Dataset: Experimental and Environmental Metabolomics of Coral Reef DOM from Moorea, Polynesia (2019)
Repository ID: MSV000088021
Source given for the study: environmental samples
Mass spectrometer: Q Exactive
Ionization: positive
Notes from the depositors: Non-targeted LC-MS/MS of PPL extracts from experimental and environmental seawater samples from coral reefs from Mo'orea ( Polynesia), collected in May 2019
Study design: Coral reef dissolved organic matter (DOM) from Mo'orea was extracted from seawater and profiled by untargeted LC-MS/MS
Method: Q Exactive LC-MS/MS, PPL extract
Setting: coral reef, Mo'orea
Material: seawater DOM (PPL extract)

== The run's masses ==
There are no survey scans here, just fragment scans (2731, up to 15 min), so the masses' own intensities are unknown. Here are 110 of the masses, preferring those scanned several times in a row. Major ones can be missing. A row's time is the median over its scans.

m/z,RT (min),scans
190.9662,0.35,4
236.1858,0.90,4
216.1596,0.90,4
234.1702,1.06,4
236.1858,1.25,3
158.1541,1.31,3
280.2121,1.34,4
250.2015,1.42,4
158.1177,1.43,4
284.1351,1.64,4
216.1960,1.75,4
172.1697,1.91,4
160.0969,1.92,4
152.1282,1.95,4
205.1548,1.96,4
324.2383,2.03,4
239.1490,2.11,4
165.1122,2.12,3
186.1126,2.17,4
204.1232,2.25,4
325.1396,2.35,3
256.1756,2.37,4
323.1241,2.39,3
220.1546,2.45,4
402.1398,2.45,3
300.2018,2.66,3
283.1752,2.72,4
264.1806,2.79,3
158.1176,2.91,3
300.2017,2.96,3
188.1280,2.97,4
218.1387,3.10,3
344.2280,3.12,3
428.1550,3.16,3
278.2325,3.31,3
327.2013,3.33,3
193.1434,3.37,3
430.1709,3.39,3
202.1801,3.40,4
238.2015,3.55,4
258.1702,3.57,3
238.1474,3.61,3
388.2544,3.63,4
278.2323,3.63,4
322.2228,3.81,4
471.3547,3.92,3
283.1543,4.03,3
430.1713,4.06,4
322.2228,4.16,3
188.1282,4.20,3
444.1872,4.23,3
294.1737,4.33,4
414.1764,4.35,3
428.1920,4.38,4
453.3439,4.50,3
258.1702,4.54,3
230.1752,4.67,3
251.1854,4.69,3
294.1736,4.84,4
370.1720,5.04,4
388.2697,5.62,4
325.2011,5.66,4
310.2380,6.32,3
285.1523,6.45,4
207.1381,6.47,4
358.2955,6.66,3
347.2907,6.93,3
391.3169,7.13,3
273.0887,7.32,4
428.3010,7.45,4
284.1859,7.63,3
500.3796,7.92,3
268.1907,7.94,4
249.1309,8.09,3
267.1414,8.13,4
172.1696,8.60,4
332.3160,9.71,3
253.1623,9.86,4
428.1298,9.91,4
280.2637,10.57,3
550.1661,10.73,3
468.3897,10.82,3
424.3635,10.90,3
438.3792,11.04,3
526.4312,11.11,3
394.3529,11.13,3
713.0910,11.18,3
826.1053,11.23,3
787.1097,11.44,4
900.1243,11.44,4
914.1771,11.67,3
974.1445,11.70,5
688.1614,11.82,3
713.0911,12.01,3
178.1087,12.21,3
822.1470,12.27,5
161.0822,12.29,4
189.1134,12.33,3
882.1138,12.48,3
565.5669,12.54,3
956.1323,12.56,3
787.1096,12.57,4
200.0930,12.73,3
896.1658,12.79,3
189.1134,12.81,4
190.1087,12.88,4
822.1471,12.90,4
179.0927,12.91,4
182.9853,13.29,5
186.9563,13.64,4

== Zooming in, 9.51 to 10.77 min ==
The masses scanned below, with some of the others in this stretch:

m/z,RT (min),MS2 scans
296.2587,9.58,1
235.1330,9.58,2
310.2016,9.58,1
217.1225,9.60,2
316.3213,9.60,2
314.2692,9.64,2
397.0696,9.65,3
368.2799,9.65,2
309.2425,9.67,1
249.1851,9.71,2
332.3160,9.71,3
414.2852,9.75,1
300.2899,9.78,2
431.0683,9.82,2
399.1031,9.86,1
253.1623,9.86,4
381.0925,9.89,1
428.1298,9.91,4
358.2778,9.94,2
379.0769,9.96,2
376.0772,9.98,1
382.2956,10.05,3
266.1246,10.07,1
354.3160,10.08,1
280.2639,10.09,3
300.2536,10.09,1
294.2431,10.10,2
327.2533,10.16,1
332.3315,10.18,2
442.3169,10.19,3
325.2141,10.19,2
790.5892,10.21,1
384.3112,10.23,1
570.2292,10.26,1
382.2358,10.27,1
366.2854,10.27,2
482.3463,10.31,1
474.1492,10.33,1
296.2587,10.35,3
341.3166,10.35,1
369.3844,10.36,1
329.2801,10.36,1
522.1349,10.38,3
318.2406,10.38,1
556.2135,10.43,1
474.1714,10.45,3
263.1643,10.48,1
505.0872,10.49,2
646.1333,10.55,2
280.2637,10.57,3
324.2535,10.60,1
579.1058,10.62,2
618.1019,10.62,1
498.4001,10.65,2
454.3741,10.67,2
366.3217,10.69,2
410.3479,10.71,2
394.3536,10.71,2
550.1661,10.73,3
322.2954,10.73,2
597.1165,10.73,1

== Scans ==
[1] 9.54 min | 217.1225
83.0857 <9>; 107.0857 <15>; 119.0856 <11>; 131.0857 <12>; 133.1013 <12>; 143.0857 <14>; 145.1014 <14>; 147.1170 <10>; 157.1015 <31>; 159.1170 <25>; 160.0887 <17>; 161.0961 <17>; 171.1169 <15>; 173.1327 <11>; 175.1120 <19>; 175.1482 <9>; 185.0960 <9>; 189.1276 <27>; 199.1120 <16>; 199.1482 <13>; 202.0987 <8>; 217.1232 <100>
Composition C14H17O2+; not identified further. (p = 1.00).
Peak assignments:
  217.1232 precursor
  202.0987 C13H14O2+•
  199.1120 C14H15O+ loss of H2O
  189.1276 C13H17O+ loss of CO
  185.0960 C13H13O+ loss of CH4O
  175.1120 C12H15O+ loss of C2H2O
  173.1327 C13H17+ loss of CO2
  171.1169 C13H15+ loss of CH2O2
  161.0961 C11H13O+ loss of C3H4O
  160.0887 C11H12O+•
  159.1170 C12H15+ loss of C2H2O2
  157.1015 C12H13+ loss of C2H4O2
  147.1170 C11H15+ loss of C3H2O2
  145.1014 C11H13+ loss of C3H4O2
  143.0857 C11H11+ loss of C3H6O2
  133.1013 C10H13+ loss of C4H4O2
  131.0857 C10H11+ loss of C4H6O2
  119.0856 C9H11+ loss of C5H6O2
  107.0857 C8H11+ loss of C6H6O2
  83.0857 C6H11+ loss of C8H6O2

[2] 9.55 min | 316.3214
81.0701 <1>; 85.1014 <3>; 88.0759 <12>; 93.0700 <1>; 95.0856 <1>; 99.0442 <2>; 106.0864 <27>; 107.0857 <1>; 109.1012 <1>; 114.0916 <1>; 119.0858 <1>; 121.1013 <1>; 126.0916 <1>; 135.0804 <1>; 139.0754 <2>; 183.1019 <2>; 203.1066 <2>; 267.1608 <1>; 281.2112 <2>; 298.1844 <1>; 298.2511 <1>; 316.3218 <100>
Composition C19H42NO2+; not identified further. (p = 1.00).
Peak assignments:
  316.3218 precursor
  109.1012 C8H13+
  107.0857 C8H11+
  95.0856 C7H11+
  93.0700 C7H9+
  85.1014 C6H13+
  81.0701 C6H9+

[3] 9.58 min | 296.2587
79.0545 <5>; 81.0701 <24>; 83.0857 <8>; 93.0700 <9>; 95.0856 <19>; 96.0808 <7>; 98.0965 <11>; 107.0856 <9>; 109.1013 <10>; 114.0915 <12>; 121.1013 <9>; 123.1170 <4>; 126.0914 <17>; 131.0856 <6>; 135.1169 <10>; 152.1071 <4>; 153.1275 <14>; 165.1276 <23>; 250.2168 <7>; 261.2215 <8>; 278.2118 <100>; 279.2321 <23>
Composition C18H34NO2+; not identified further. (p = 0.99).
Peak assignments:
  279.2321 C18H31O2+ loss of NH3
  261.2215 C18H29O+ loss of H2O + NH3
  250.2168 C16H28NO+ loss of C2H6O
  165.1276 C11H17O+ loss of C7H17NO
  153.1275 C10H17O+ loss of C8H17NO
  152.1071 C9H14NO+ loss of C9H20O
  135.1169 C10H15+ loss of C8H19NO2
  131.0856 C10H11+
  123.1170 C9H15+ loss of C9H19NO2
  109.1013 C8H13+ loss of C10H21NO2
  107.0856 C8H11+ loss of C10H23NO2
  95.0856 C7H11+
  93.0700 C7H9+
  83.0857 C6H11+
  81.0701 C6H9+
  79.0545 C6H7+

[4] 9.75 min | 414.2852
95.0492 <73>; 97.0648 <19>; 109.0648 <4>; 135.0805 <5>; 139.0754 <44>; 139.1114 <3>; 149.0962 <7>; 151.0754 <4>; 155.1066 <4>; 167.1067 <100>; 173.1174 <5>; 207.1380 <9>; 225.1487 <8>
Composition C22H40NO6+; not identified further. (p = 0.91).
Peak assignments:
  225.1487 C13H21O3+ loss of C9H19NO3
  207.1380 C13H19O2+
  173.1174 C9H17O3+
  167.1067 C10H15O2+
  149.0962 C10H13O+
  139.0754 C8H11O2+
  135.0805 C9H11O+
  97.0648 C6H9O+
  95.0492 C6H7O+

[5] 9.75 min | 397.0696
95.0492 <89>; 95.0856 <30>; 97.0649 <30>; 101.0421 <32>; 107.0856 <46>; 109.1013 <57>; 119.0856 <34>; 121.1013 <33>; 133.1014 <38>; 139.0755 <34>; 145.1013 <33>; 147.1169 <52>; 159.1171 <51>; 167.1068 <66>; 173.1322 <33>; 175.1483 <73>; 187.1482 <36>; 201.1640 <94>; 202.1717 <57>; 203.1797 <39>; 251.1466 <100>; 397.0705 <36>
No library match. No confident formula. Small ions: 173.1322 C13H17+, 167.1068 C10H15O2+, 159.1171 C12H15+, 147.1169 C11H15+, 145.1013 C11H13+, 139.0755 C8H11O2+, 133.1014 C10H13+, 119.0856 C9H11+, 109.1013 C8H13+, 107.0856 C8H11+, 97.0649 C6H9O+, 95.0856 C7H11+, 95.0492 C6H7O+.

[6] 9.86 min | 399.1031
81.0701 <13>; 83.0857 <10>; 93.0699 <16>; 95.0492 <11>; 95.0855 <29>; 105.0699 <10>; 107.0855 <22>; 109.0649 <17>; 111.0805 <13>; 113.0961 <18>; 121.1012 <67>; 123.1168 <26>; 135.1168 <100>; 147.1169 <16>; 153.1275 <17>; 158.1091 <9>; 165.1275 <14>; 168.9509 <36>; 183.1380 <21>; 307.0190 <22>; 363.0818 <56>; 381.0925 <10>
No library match. Ranked ion formulas (unconfirmed): C16H19N2O10+, score 0.77. If right, neutral C16H18N2O10, [M+H]+. Under C16H19N2O10+: assigned ions: 381.0925 C16H17N2O9+, 363.0818 C16H15N2O8+, 147.1169 C11H15+, 135.1168 C10H15+, 123.1168 C9H15+, 113.0961 C7H13O+, 111.0805 C7H11O+, 109.0649 C7H9O+, 107.0855 C8H11+, 105.0699 C8H9+, 95.0855 C7H11+, 95.0492 C6H7O+, 93.0699 C7H9+, 83.0857 C6H11+, 81.0701 C6H9+. Neutral losses: H2O to 381.0925, 2 H2O to 363.0818.

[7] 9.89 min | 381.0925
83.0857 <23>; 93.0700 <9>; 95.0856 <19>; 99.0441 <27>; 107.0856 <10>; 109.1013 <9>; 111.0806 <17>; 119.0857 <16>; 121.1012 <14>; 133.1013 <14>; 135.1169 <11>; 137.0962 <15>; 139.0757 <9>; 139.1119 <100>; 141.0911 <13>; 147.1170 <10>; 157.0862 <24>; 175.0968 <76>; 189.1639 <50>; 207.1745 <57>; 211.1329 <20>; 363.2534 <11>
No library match. No confident formula. Small ions: 157.0862 C8H13O3+, 147.1170 C11H15+, 141.0911 C8H13O2+, 139.1119 C9H15O+, 139.0757 C8H11O2+, 137.0962 C9H13O+, 135.1169 C10H15+, 133.1013 C10H13+, 119.0857 C9H11+, 111.0806 C7H11O+, 109.1013 C8H13+, 107.0856 C8H11+, 99.0441 C5H7O2+, 95.0856 C7H11+, 93.0700 C7H9+, 83.0857 C6H11+.

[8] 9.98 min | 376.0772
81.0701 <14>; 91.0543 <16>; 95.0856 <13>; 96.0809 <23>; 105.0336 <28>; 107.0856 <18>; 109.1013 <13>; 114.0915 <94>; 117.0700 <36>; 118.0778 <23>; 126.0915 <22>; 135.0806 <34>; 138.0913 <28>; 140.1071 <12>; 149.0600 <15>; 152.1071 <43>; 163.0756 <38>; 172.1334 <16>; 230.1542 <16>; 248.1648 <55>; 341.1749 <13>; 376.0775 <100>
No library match. No confident formula. Small ions: 172.1334 C9H18NO2+, 152.1071 C9H14NO+, 140.1071 C8H14NO+, 138.0913 C8H12NO+, 135.0806 C9H11O+, 126.0915 C7H12NO+, 117.0700 C9H9+, 114.0915 C6H12NO+, 109.1013 C8H13+, 107.0856 C8H11+, 96.0809 C6H10N+, 95.0856 C7H11+, 91.0543 C7H7+, 81.0701 C6H9+.

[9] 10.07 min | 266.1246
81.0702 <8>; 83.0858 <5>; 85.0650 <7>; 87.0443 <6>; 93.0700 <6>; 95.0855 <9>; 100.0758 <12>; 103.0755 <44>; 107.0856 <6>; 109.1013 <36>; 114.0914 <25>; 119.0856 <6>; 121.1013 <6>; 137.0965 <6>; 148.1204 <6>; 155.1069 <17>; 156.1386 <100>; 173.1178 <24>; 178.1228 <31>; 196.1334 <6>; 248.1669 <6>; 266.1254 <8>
Tentative composition C11H16N5O3+. The call may need more than this one scan.

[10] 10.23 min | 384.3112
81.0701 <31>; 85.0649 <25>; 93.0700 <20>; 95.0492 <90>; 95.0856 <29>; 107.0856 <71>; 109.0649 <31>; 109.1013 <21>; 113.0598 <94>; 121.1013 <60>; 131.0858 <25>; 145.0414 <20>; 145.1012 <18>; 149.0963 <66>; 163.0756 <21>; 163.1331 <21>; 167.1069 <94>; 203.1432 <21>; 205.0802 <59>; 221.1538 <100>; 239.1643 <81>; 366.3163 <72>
Tentative composition C22H42NO4+. This ion alone may not settle the call. (p = 0.85).
Peak assignments:
  239.1643 C14H23O3+ loss of C8H19NO
  203.1432 C14H19O+
  167.1069 C10H15O2+
  163.1331 C8H19O3+
  163.0756 C10H11O2+
  149.0963 C10H13O+
  145.1012 C11H13+
  131.0858 C10H11+
  113.0598 C6H9O2+
  109.1013 C8H13+
  109.0649 C7H9O+
  107.0856 C8H11+
  95.0856 C7H11+
  95.0492 C6H7O+
  93.0700 C7H9+
  85.0649 C5H9O+
  81.0701 C6H9+

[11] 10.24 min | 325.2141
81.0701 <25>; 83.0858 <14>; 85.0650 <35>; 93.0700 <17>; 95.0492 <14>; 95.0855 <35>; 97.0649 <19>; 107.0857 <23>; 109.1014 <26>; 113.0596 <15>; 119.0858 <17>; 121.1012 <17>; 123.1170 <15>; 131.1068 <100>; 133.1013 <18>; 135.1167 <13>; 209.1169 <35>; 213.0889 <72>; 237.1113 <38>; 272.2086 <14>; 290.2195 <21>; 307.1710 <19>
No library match. No confident formula. Small ions: 135.1167 C10H15+, 133.1013 C10H13+, 131.1068 C7H15O2+, 123.1170 C9H15+, 119.0858 C9H11+, 113.0596 C6H9O2+, 109.1014 C8H13+, 107.0857 C8H11+, 97.0649 C6H9O+, 95.0855 C7H11+, 95.0492 C6H7O+, 93.0700 C7H9+, 85.0650 C5H9O+, 83.0858 C6H11+, 81.0701 C6H9+.

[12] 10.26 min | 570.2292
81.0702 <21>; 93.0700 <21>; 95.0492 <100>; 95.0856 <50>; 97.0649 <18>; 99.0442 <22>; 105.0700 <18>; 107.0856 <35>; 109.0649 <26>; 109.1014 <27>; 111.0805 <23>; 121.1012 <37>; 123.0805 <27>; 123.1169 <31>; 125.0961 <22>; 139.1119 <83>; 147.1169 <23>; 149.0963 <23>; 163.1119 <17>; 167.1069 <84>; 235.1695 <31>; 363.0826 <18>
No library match. Ranked ion formulas (unconfirmed): C25H36N3O12+, score 0.54. If right, neutral C25H35N3O12, [M+H]+. Under C25H36N3O12+: fragments: 363.0826 C16H15N2O8+, 235.1695 C15H23O2+, 167.1069 C10H15O2+, 163.1119 C11H15O+, 149.0963 C10H13O+, 147.1169 C11H15+, 139.1119 C9H15O+, 125.0961 C8H13O+, 123.1169 C9H15+, 123.0805 C8H11O+, 111.0805 C7H11O+, 109.1014 C8H13+, 109.0649 C7H9O+, 107.0856 C8H11+, 105.0700 C8H9+, 99.0442 C5H7O2+, 97.0649 C6H9O+, 95.0856 C7H11+, 95.0492 C6H7O+, 93.0700 C7H9+, 81.0702 C6H9+.

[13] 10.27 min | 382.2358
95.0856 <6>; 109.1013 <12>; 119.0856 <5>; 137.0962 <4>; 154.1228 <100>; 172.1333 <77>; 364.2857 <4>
Tentative composition C19H37KNO4+. This ion alone may not settle the call. (p = 0.51).
Peak assignments:
  172.1333 C9H18NO2+
  154.1228 C9H16NO+
  119.0856 C9H11+
  109.1013 C8H13+
  95.0856 C7H11+

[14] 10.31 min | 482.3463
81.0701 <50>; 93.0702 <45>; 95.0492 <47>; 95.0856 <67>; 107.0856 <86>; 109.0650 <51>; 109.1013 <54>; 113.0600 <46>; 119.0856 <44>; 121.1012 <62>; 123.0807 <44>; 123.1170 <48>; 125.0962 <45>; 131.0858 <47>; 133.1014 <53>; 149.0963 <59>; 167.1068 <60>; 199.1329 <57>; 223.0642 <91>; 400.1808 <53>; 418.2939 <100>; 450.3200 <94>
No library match. No confident formula. Neutral losses: CH4O to 450.3200. Small ions: 167.1068 C10H15O2+, 149.0963 C10H13O+, 133.1014 C10H13+, 131.0858 C10H11+, 125.0962 C8H13O+, 123.1170 C9H15+, 123.0807 C8H11O+, 119.0856 C9H11+, 113.0600 C6H9O2+, 109.1013 C8H13+, 109.0650 C7H9O+, 107.0856 C8H11+, 95.0856 C7H11+, 95.0492 C6H7O+, 93.0702 C7H9+, 81.0701 C6H9+.

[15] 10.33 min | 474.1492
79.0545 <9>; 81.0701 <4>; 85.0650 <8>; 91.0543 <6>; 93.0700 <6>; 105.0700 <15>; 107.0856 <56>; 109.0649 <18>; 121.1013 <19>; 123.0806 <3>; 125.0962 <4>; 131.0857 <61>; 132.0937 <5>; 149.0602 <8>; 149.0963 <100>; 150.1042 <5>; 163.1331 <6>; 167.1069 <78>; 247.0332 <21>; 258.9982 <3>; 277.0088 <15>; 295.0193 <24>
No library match. No confident formula. Small ions: 167.1069 C10H15O2+, 163.1331 C8H19O3+, 149.0963 C10H13O+, 131.0857 C10H11+, 109.0649 C7H9O+, 107.0856 C8H11+, 105.0700 C8H9+, 93.0700 C7H9+, 91.0543 C7H7+, 85.0650 C5H9O+, 79.0545 C6H7+.

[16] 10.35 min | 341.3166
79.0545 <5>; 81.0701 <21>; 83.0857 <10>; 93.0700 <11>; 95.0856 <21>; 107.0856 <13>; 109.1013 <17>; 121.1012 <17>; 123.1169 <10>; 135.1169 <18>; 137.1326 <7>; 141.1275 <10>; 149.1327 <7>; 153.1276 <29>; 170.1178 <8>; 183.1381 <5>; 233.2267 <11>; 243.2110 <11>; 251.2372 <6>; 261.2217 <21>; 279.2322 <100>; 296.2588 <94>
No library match. Ranked ion formulas (unconfirmed): C20H41N2O2+, score 0.34. Neutral losses: C2H7N to 296.2588. Small ions: 170.1178 C9H16NO2+, 153.1276 C10H17O+, 149.1327 C11H17+, 141.1275 C9H17O+, 137.1326 C10H17+, 135.1169 C10H15+, 123.1169 C9H15+, 109.1013 C8H13+, 107.0856 C8H11+, 95.0856 C7H11+, 93.0700 C7H9+, 83.0857 C6H11+, 81.0701 C6H9+, 79.0545 C6H7+.

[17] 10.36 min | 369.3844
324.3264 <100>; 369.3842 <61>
[M+H]+ of C23H48N2O; probably Stearamidopropyl dimethylamine, CCCCCCCCCCCCCCCCCC(=O)NCCCN(C)C or a near isomer. (p = 0.81).
Peak assignments:
  369.3842 precursor
  324.3264 C21H42NO+ loss of C2H7N

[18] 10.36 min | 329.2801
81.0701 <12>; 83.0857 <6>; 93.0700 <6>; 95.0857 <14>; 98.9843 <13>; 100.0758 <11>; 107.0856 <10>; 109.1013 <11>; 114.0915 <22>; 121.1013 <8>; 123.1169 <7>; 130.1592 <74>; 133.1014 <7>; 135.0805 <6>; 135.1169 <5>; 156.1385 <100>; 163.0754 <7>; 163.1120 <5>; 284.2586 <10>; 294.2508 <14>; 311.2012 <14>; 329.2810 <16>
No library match. Ranked ion formulas (unconfirmed): C18H37N2O3+, score 0.43. Small ions: 156.1385 C9H18NO+, 135.1169 C10H15+, 130.1592 C8H20N+, 123.1169 C9H15+, 114.0915 C6H12NO+, 109.1013 C8H13+, 107.0856 C8H11+, 100.0758 C5H10NO+, 95.0857 C7H11+, 93.0700 C7H9+, 83.0857 C6H11+, 81.0701 C6H9+.

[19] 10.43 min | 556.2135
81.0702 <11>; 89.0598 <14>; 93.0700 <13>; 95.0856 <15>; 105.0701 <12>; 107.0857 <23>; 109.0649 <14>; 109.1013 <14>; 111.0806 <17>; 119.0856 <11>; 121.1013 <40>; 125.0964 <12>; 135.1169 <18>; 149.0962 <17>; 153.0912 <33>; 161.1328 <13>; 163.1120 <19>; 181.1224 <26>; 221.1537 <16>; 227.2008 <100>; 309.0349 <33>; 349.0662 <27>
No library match. Ranked ion formulas (unconfirmed): C36H30NO5+, score 0.11. Small ions: 163.1120 C11H15O+, 161.1328 C12H17+, 153.0912 C9H13O2+, 149.0962 C10H13O+, 135.1169 C10H15+, 125.0964 C8H13O+, 119.0856 C9H11+, 111.0806 C7H11O+, 109.1013 C8H13+, 109.0649 C7H9O+, 107.0857 C8H11+, 105.0701 C8H9+, 95.0856 C7H11+, 93.0700 C7H9+, 89.0598 C4H9O2+, 81.0702 C6H9+.

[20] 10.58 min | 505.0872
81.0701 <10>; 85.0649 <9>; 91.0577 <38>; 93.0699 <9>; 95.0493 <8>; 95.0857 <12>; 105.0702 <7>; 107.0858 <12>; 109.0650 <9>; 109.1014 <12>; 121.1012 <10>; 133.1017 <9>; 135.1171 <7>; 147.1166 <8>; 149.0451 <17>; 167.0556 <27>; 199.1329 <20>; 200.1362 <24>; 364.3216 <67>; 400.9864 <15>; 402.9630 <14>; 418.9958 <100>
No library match. No confident formula. Small ions: 149.0451 C5H9O5+, 147.1166 C11H15+, 135.1171 C10H15+, 133.1017 C10H13+, 109.1014 C8H13+, 109.0650 C7H9O+, 107.0858 C8H11+, 105.0702 C8H9+, 95.0857 C7H11+, 95.0493 C6H7O+, 93.0699 C7H9+, 85.0649 C5H9O+, 81.0701 C6H9+.

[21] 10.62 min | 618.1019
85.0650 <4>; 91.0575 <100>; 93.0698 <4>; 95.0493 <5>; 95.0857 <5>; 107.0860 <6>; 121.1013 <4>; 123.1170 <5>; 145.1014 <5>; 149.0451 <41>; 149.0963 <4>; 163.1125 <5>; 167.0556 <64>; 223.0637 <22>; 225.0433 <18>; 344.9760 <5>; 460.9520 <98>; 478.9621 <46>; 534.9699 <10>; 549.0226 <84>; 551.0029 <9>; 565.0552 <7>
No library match. No confident formula. Small ions: 149.0451 C5H9O5+, 107.0860 C8H11+, 95.0493 C6H7O+.

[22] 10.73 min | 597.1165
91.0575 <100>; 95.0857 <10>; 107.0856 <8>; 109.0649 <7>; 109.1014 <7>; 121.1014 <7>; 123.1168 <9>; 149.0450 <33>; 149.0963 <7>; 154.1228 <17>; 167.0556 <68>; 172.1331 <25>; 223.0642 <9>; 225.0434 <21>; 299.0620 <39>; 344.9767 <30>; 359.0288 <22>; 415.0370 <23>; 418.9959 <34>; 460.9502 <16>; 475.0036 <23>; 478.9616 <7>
Likely siloxane background ion. (p = 0.95)

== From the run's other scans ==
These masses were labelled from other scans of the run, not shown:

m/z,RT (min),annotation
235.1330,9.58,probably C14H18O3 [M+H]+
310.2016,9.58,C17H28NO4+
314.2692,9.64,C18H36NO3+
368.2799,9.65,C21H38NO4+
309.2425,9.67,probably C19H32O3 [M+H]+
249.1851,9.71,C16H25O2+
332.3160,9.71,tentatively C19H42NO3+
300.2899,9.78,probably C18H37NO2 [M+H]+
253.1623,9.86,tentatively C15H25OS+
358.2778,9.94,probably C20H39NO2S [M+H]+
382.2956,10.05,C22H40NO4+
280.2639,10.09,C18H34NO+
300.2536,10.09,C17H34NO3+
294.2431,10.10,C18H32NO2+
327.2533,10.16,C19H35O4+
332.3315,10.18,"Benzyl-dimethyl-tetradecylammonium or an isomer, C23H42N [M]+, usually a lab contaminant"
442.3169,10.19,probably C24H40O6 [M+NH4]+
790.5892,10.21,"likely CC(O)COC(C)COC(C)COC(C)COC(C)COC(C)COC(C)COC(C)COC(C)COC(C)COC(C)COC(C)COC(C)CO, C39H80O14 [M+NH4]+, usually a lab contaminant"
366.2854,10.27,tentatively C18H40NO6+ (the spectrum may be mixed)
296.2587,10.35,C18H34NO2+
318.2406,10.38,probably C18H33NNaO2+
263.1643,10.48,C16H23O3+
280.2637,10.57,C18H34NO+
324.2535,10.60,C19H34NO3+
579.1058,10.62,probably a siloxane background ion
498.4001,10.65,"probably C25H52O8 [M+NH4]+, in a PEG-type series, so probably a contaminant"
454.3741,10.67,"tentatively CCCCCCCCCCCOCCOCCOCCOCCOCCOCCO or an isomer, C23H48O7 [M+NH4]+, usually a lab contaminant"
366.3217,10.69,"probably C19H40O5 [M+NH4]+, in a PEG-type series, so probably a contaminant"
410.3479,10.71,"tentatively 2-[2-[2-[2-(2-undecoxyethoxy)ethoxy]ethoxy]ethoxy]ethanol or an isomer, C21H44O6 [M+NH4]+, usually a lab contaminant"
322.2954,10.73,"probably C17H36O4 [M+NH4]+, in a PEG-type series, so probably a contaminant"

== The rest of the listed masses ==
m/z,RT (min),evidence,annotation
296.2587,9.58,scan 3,C18H34NO2+
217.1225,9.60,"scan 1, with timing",probably [M+H-H2O]+ of the molecule that gives 235.1330 (C14H18O3)
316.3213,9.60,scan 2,C19H42NO2+
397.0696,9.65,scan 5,unassigned
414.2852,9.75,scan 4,C22H40NO6+
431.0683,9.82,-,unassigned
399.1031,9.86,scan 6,unassigned
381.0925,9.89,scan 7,unassigned
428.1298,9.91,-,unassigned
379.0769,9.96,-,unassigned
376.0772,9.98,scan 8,unassigned
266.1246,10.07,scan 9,tentatively C11H16N5O3+
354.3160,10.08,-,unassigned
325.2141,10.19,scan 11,unassigned
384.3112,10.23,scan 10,tentatively C22H42NO4+
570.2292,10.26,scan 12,unassigned
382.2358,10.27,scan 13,tentatively C19H37KNO4+
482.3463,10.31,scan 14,unassigned
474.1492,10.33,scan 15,unassigned
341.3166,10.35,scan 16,unassigned
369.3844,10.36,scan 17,"likely Stearamidopropyl dimethylamine or an isomer, C23H48N2O [M+H]+, usually a lab contaminant"
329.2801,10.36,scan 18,unassigned
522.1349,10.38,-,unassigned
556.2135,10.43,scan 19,unassigned
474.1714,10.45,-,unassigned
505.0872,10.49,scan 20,unassigned
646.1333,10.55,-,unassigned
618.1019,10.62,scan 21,unassigned
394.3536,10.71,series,"probably an ethoxylated polymer, one of a series 44.026 Da apart in neutral mass"
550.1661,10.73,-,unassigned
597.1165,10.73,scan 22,probably a siloxane background ion

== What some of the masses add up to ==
- At 9.58 min, 2 masses probably come from one molecule, C14H18O3: 235.1330 [M+H]+ and 217.1225 [M+H-H2O]+.